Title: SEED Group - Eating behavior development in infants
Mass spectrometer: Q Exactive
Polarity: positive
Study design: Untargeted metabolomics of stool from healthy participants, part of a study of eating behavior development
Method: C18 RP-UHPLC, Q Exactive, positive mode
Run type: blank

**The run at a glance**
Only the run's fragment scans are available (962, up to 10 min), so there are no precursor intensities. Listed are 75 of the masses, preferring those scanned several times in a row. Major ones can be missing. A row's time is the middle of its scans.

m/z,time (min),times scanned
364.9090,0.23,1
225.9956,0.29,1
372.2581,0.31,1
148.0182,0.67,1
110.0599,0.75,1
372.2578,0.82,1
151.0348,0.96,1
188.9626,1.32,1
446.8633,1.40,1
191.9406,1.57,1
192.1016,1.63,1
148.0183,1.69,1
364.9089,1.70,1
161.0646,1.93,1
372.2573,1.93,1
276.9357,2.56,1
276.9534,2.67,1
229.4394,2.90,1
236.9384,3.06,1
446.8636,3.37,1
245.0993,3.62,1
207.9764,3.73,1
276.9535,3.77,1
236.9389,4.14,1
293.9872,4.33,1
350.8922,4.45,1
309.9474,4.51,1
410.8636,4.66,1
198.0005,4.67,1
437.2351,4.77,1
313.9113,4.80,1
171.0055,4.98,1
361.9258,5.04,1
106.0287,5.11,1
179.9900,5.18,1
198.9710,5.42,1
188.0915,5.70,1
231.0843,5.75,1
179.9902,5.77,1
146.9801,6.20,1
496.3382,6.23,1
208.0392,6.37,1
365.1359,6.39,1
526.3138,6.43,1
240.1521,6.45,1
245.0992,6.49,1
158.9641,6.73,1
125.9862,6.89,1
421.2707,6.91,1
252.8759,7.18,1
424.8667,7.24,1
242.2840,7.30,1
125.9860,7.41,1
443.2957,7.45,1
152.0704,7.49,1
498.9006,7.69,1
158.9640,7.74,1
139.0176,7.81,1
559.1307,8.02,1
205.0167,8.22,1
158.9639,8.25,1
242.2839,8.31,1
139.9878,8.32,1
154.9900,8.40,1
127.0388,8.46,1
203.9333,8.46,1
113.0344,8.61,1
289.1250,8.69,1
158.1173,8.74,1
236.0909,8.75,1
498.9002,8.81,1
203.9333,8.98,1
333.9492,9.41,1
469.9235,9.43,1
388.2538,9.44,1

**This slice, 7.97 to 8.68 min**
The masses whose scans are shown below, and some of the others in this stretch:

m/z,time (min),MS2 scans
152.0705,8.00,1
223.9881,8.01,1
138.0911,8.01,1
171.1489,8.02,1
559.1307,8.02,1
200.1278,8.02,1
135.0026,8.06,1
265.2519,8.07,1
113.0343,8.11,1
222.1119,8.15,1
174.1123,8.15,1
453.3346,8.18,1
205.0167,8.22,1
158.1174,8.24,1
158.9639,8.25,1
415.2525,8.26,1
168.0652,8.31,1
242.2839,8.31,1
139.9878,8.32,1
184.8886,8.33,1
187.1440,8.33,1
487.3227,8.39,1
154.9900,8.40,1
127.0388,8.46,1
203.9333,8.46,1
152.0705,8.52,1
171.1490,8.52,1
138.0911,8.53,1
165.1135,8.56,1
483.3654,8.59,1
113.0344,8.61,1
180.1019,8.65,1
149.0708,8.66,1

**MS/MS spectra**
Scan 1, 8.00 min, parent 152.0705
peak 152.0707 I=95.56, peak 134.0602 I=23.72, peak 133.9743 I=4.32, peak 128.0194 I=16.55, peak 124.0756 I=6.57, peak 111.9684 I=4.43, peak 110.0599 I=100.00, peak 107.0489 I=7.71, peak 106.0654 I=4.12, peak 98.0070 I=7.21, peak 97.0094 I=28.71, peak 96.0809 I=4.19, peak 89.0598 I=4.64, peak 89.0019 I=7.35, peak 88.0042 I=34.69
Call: Likely Acetaminophen, CC(=O)Nc1ccc(O)cc1 (C8H9NO2, [M+H]+).
Candidates for C8H9NO2 [M+H]+, with the chance of each: Acetaminophen, CC(=O)Nc1ccc(O)cc1 (0.82); none of these (0.18)
Fragment ions: 96.0809: C6H10N+ (loss of C2O2); 106.0654: C7H8N+ (loss of CH2O2); 107.0489: C7H7O+ (loss of CH3NO); 110.0599: C6H8NO+ (loss of C2H2O); 124.0756: C7H10NO+ (loss of CO); 134.0602: C8H8NO+ (loss of H2O); 152.0707: precursor

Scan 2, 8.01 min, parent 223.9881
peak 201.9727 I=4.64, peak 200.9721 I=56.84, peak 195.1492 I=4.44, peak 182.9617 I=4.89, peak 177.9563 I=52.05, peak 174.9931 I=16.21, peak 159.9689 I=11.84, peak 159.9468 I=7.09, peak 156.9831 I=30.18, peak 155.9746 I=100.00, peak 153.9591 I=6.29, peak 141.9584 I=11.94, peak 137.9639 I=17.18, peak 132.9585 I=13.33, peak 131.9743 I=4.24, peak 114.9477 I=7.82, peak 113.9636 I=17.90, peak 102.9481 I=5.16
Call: Likely inorganic or metal-containing ion.

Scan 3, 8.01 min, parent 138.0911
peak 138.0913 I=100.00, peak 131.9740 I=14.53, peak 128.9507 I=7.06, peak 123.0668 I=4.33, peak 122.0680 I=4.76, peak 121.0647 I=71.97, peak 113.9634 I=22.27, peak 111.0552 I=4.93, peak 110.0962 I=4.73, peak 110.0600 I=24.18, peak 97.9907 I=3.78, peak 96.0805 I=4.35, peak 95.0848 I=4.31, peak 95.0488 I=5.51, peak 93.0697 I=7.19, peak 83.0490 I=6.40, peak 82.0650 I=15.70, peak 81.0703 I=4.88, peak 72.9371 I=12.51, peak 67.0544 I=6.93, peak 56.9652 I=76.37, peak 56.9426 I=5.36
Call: Composition C8H12NO+; not identified further.

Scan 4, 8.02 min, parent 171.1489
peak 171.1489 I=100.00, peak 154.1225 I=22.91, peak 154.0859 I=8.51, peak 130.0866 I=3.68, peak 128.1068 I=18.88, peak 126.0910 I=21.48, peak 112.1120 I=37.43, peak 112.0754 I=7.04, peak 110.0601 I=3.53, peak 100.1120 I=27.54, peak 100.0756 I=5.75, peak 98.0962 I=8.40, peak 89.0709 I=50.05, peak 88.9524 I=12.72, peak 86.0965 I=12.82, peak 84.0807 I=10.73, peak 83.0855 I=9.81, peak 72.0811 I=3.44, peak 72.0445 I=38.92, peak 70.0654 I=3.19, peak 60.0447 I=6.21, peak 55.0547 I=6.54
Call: Likely formula C9H18N2O ([M+H]+, ion C9H19N2O+).
Fragment ions: 55.0547: C4H7+; 60.0447: C2H6NO+; 70.0654: C4H8N+; 72.0445: C3H6NO+ (loss of C6H13N); 72.0811: C4H10N+ (loss of C5H9NO); 83.0855: C6H11+ (loss of C3H8N2O); 84.0807: C5H10N+ (loss of C4H9NO); 86.0965: C5H12N+ (loss of C4H7NO); 89.0709: C3H9N2O+ (loss of C6H10); 98.0962: C6H12N+ (loss of C3H7NO); 100.0756: C5H10NO+ (loss of C4H9N); 100.1120: C6H14N+ (loss of C3H5NO); 112.0754: C6H10NO+ (loss of C3H9N); 112.1120: C7H14N+ (loss of C2H5NO); 126.0910: C7H12NO+ (loss of C2H7N); 128.1068: C7H14NO+ (loss of C2H5N); 154.1225: C9H16NO+ (loss of NH3); 171.1489: precursor

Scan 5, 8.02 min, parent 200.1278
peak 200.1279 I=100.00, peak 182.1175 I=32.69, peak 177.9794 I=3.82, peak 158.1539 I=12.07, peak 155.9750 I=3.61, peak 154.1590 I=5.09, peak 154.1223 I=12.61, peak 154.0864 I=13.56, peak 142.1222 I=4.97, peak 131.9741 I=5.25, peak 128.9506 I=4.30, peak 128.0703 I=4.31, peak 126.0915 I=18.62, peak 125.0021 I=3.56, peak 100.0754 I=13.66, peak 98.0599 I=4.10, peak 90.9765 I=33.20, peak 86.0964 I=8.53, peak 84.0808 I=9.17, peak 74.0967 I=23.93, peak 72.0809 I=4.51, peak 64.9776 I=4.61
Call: Composition C10H18NO3+; not identified further.
Fragment ions: 72.0809: C4H10N+; 74.0967: C4H12N+; 84.0808: C5H10N+; 86.0964: C5H12N+; 98.0599: C5H8NO+; 100.0754: C5H10NO+; 126.0915: C7H12NO+ (loss of C3H6O2); 128.0703: C6H10NO2+ (loss of C4H8O); 142.1222: C8H16NO+ (loss of C2H2O2); 154.0864: C8H12NO2+ (loss of C2H6O); 154.1223: C9H16NO+ (loss of CH2O2); 182.1175: C10H16NO2+ (loss of H2O); 200.1279: precursor

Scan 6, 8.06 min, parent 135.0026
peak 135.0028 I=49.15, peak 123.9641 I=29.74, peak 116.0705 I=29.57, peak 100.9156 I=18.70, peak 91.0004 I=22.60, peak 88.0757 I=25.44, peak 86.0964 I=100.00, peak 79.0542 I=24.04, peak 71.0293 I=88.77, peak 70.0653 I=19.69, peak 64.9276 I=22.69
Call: Likely inorganic or metal-containing ion. A better scan would help confirm this.

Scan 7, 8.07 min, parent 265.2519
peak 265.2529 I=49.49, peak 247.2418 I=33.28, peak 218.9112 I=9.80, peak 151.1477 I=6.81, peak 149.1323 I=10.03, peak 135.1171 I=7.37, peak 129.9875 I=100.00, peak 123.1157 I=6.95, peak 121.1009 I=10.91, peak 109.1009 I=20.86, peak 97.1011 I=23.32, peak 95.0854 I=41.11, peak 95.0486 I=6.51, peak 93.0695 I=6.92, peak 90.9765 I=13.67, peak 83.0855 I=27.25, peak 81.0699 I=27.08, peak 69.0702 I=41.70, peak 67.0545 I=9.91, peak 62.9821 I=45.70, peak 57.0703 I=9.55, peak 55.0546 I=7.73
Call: Ion formula probably C18H33O+.
Fragment ions: 55.0546: C4H7+; 57.0703: C4H9+; 67.0545: C5H7+; 69.0702: C5H9+; 81.0699: C6H9+; 83.0855: C6H11+; 93.0695: C7H9+; 95.0486: C6H7O+; 95.0854: C7H11+; 97.1011: C7H13+; 109.1009: C8H13+; 121.1009: C9H13+; 135.1171: C10H15+; 149.1323: C11H17+; 151.1477: C11H19+; 247.2418: C18H31+ (loss of H2O); 265.2529: precursor

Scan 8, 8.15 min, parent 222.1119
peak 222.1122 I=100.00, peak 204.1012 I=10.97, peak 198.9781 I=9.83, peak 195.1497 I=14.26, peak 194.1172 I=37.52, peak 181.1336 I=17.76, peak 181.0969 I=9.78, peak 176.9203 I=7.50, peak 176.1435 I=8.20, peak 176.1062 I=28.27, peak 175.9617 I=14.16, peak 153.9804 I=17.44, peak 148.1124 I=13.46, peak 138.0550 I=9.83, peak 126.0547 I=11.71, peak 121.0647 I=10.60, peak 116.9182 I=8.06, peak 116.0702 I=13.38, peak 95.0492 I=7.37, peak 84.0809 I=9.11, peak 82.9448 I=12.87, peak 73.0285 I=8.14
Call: Composition C12H16NO3+; not identified further.
Fragment ions: 73.0285: C3H5O2+; 84.0809: C5H10N+; 95.0492: C6H7O+; 116.0702: C5H10NO2+; 121.0647: C8H9O+; 126.0547: C6H8NO2+ (loss of C6H8O); 138.0550: C7H8NO2+ (loss of C5H8O); 148.1124: C10H14N+ (loss of C2H2O3); 176.1062: C11H14NO+ (loss of CH2O2); 194.1172: C11H16NO2+ (loss of CO); 204.1012: C12H14NO2+ (loss of H2O); 222.1122: precursor

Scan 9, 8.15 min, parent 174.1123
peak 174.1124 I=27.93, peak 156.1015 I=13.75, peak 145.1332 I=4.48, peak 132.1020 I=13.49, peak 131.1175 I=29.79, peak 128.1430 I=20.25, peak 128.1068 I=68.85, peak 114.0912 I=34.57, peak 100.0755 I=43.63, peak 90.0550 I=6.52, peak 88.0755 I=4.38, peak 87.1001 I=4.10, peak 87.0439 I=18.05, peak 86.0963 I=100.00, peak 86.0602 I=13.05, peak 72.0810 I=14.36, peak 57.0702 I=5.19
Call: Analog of 3-hydroxypentanoyl valine (CCC(O)CC(=O)NC(C(=O)O)C(C)C); mass difference -44.0262, -C2H4O. Ion C8H16NO3+, neutral C8H15NO3. The formula is firmer than the structure.
Fragment ions: 72.0810: C4H10N+; 86.0602: C4H8NO+ (loss of C4H8O2); 86.0963: C5H12N+ (loss of C3H4O3); 87.0439: C4H7O2+ (loss of C4H9NO); 88.0755: C4H10NO+ (loss of C4H6O2); 100.0755: C5H10NO+ (loss of C3H6O2); 114.0912: C6H12NO+ (loss of C2H4O2); 128.1068: C7H14NO+ (loss of CH2O2); 132.1020: C6H14NO2+ (loss of C2H2O); 156.1015: C8H14NO2+ (loss of H2O); 174.1124: precursor

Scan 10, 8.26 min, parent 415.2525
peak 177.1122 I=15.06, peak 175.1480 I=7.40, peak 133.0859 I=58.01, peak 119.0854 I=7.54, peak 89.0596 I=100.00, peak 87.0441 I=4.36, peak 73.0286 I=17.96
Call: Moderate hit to Nonaethylene glycol, OCCOCCOCCOCCOCCOCCOCCOCCOCCO; C18H38O10 as [M+H]+. The formula is firmer than the structure.
Fragment ions: 87.0441: C4H7O2+; 89.0596: C4H9O2+; 133.0859: C6H13O3+; 177.1122: C8H17O4+

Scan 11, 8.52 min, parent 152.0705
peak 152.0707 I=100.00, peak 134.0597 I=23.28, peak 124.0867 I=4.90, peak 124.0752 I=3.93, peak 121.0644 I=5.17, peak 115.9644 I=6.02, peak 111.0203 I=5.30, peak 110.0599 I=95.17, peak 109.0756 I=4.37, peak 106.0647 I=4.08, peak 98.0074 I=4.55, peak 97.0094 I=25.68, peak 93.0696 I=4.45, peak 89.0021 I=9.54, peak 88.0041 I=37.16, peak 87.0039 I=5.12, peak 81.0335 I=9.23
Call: Likely formula C8H9NO2 ([M+H]+, ion C8H10NO2+).
Candidates for C8H9NO2 [M+H]+, with the chance of each: Acetaminophen, CC(=O)Nc1ccc(O)cc1 (0.37); none of these (0.63)
Fragment ions: 81.0335: C5H5O+ (loss of C3H5NO); 93.0696: C7H9+ (loss of CHNO2); 106.0647: C7H8N+ (loss of CH2O2); 110.0599: C6H8NO+ (loss of C2H2O); 124.0752: C7H10NO+ (loss of CO); 134.0597: C8H8NO+ (loss of H2O); 152.0707: precursor

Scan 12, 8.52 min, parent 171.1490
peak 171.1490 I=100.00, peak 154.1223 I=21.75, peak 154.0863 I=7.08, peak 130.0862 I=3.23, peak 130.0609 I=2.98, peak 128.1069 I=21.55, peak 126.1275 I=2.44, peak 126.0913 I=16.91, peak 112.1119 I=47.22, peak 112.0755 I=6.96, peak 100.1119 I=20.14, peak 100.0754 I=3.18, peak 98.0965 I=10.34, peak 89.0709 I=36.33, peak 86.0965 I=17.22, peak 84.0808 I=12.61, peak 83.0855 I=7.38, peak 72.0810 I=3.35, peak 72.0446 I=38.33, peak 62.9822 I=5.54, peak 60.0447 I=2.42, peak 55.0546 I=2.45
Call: Likely formula C9H18N2O ([M+H]+, ion C9H19N2O+).
Fragment ions: 55.0546: C4H7+; 60.0447: C2H6NO+; 72.0446: C3H6NO+ (loss of C6H13N); 72.0810: C4H10N+ (loss of C5H9NO); 83.0855: C6H11+ (loss of C3H8N2O); 84.0808: C5H10N+ (loss of C4H9NO); 86.0965: C5H12N+ (loss of C4H7NO); 89.0709: C3H9N2O+ (loss of C6H10); 98.0965: C6H12N+ (loss of C3H7NO); 100.0754: C5H10NO+ (loss of C4H9N); 100.1119: C6H14N+ (loss of C3H5NO); 112.0755: C6H10NO+ (loss of C3H9N); 112.1119: C7H14N+ (loss of C2H5NO); 126.0913: C7H12NO+ (loss of C2H7N); 126.1275: C8H16N+ (loss of CH3NO); 128.1069: C7H14NO+ (loss of C2H5N); 154.1223: C9H16NO+ (loss of NH3); 171.1490: precursor

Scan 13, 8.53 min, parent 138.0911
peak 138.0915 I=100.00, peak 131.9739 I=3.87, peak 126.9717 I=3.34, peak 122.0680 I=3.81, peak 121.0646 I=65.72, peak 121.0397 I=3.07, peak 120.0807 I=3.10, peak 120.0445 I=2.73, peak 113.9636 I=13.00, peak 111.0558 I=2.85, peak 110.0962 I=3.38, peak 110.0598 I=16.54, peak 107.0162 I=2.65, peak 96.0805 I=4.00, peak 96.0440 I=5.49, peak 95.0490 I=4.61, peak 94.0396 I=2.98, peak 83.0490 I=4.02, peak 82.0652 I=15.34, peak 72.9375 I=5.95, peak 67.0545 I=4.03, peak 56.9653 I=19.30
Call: Composition C8H12NO+; not identified further.
Candidates for C8H11NO [M+H]+, with the chance of each: Tyramine, NCCc1ccc(O)cc1 (0.10); 4-(1-Aminoethyl)phenol, CC(N)c1ccc(O)cc1 (0.08); 4-Methoxybenzylamine, COc1ccc(CN)cc1 (0.03); none of these (0.79)
Fragment ions: 67.0545: C5H7+ (loss of C3H5NO); 82.0652: C5H8N+ (loss of C3H4O); 83.0490: C5H7O+ (loss of C3H5N); 95.0490: C6H7O+ (loss of C2H5N); 96.0440: C5H6NO+ (loss of C3H6); 96.0805: C6H10N+ (loss of C2H2O); 110.0598: C6H8NO+ (loss of C2H4); 110.0962: C7H12N+ (loss of CO); 120.0807: C8H10N+ (loss of H2O); 121.0646: C8H9O+ (loss of NH3); 138.0915: precursor

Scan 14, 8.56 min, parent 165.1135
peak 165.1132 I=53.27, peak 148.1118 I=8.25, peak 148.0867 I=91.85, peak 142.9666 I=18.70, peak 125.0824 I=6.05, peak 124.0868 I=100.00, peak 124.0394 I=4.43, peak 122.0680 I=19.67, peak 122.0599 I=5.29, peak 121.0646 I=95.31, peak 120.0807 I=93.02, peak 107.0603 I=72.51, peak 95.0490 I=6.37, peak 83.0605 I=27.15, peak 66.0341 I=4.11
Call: Composition C8H13N4+; not identified further.
Fragment ions: 66.0341: C4H4N+ (loss of C4H9N3); 83.0605: C4H7N2+ (loss of C4H6N2); 107.0603: C6H7N2+ (loss of C2H6N2); 124.0868: C6H10N3+ (loss of C2H3N); 125.0824: C5H9N4+ (loss of C3H4); 148.0867: C8H10N3+ (loss of NH3); 165.1132: precursor

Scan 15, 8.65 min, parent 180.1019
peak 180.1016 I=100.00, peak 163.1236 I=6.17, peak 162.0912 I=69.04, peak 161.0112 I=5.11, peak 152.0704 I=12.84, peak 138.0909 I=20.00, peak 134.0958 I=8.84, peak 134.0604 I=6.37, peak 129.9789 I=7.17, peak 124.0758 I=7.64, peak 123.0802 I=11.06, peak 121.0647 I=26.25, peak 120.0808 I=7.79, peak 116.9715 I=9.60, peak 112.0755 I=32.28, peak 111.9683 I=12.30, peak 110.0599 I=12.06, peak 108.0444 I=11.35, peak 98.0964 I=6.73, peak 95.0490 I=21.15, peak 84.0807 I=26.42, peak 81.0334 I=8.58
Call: Likely formula C10H13NO2 ([M+H]+, ion C10H14NO2+).
Fragment ions: 81.0334: C5H5O+ (loss of C5H9NO); 84.0807: C5H10N+ (loss of C5H4O2); 95.0490: C6H7O+ (loss of C4H7NO); 98.0964: C6H12N+ (loss of C4H2O2); 108.0444: C6H6NO+ (loss of C4H8O); 110.0599: C6H8NO+ (loss of C4H6O); 112.0755: C6H10NO+ (loss of C4H4O); 120.0808: C8H10N+ (loss of C2H4O2); 121.0647: C8H9O+ (loss of C2H5NO); 123.0802: C8H11O+ (loss of C2H3NO); 124.0758: C7H10NO+ (loss of C3H4O); 134.0604: C8H8NO+ (loss of C2H6O); 134.0958: C9H12N+ (loss of CH2O2); 138.0909: C8H12NO+ (loss of C2H2O); 152.0704: C8H10NO2+ (loss of C2H4); 162.0912: C10H12NO+ (loss of H2O); 180.1016: precursor

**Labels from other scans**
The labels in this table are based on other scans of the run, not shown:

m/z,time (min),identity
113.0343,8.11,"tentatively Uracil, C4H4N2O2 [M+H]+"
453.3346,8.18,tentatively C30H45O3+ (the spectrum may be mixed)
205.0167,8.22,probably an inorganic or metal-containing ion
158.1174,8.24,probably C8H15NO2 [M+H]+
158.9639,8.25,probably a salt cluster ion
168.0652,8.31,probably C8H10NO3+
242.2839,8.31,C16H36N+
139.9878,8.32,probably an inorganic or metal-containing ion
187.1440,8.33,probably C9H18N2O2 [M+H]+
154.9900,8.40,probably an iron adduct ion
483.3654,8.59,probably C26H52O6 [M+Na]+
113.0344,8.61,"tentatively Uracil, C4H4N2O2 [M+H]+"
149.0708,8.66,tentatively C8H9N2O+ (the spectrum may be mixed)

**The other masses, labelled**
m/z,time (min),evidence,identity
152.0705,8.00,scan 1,"likely Acetaminophen, C8H9NO2 [M+H]+"
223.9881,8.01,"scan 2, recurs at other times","probably an inorganic or metal-containing ion (perhaps background, or a peak's tail)"
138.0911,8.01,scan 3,probably C8H12NO+
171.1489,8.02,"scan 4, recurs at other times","probably C9H18N2O [M+H]+ (perhaps background, or a peak's tail)"
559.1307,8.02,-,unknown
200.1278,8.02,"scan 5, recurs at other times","C10H18NO3+ (perhaps background, or a peak's tail)"
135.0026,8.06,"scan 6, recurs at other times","probably an inorganic or metal-containing ion (perhaps background, or a peak's tail)"
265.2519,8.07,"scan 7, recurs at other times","tentatively C18H33O+ (perhaps background, or a peak's tail)"
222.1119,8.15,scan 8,C12H16NO3+
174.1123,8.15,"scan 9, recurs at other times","C8H16NO3+ (perhaps background, or a peak's tail)"
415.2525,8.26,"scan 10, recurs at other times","tentatively Nonaethylene glycol or an isomer, C18H38O10 [M+H]+, usually a lab contaminant (perhaps background, or a peak's tail)"
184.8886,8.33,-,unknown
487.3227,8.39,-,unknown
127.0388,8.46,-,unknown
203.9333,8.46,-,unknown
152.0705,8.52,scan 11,probably C8H9NO2 [M+H]+
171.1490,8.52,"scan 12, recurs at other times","probably C9H18N2O [M+H]+ (perhaps background, or a peak's tail)"
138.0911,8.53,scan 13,C8H12NO+
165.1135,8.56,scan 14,C8H13N4+
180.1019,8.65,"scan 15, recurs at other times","probably C10H13NO2 [M+H]+ (perhaps background, or a peak's tail)"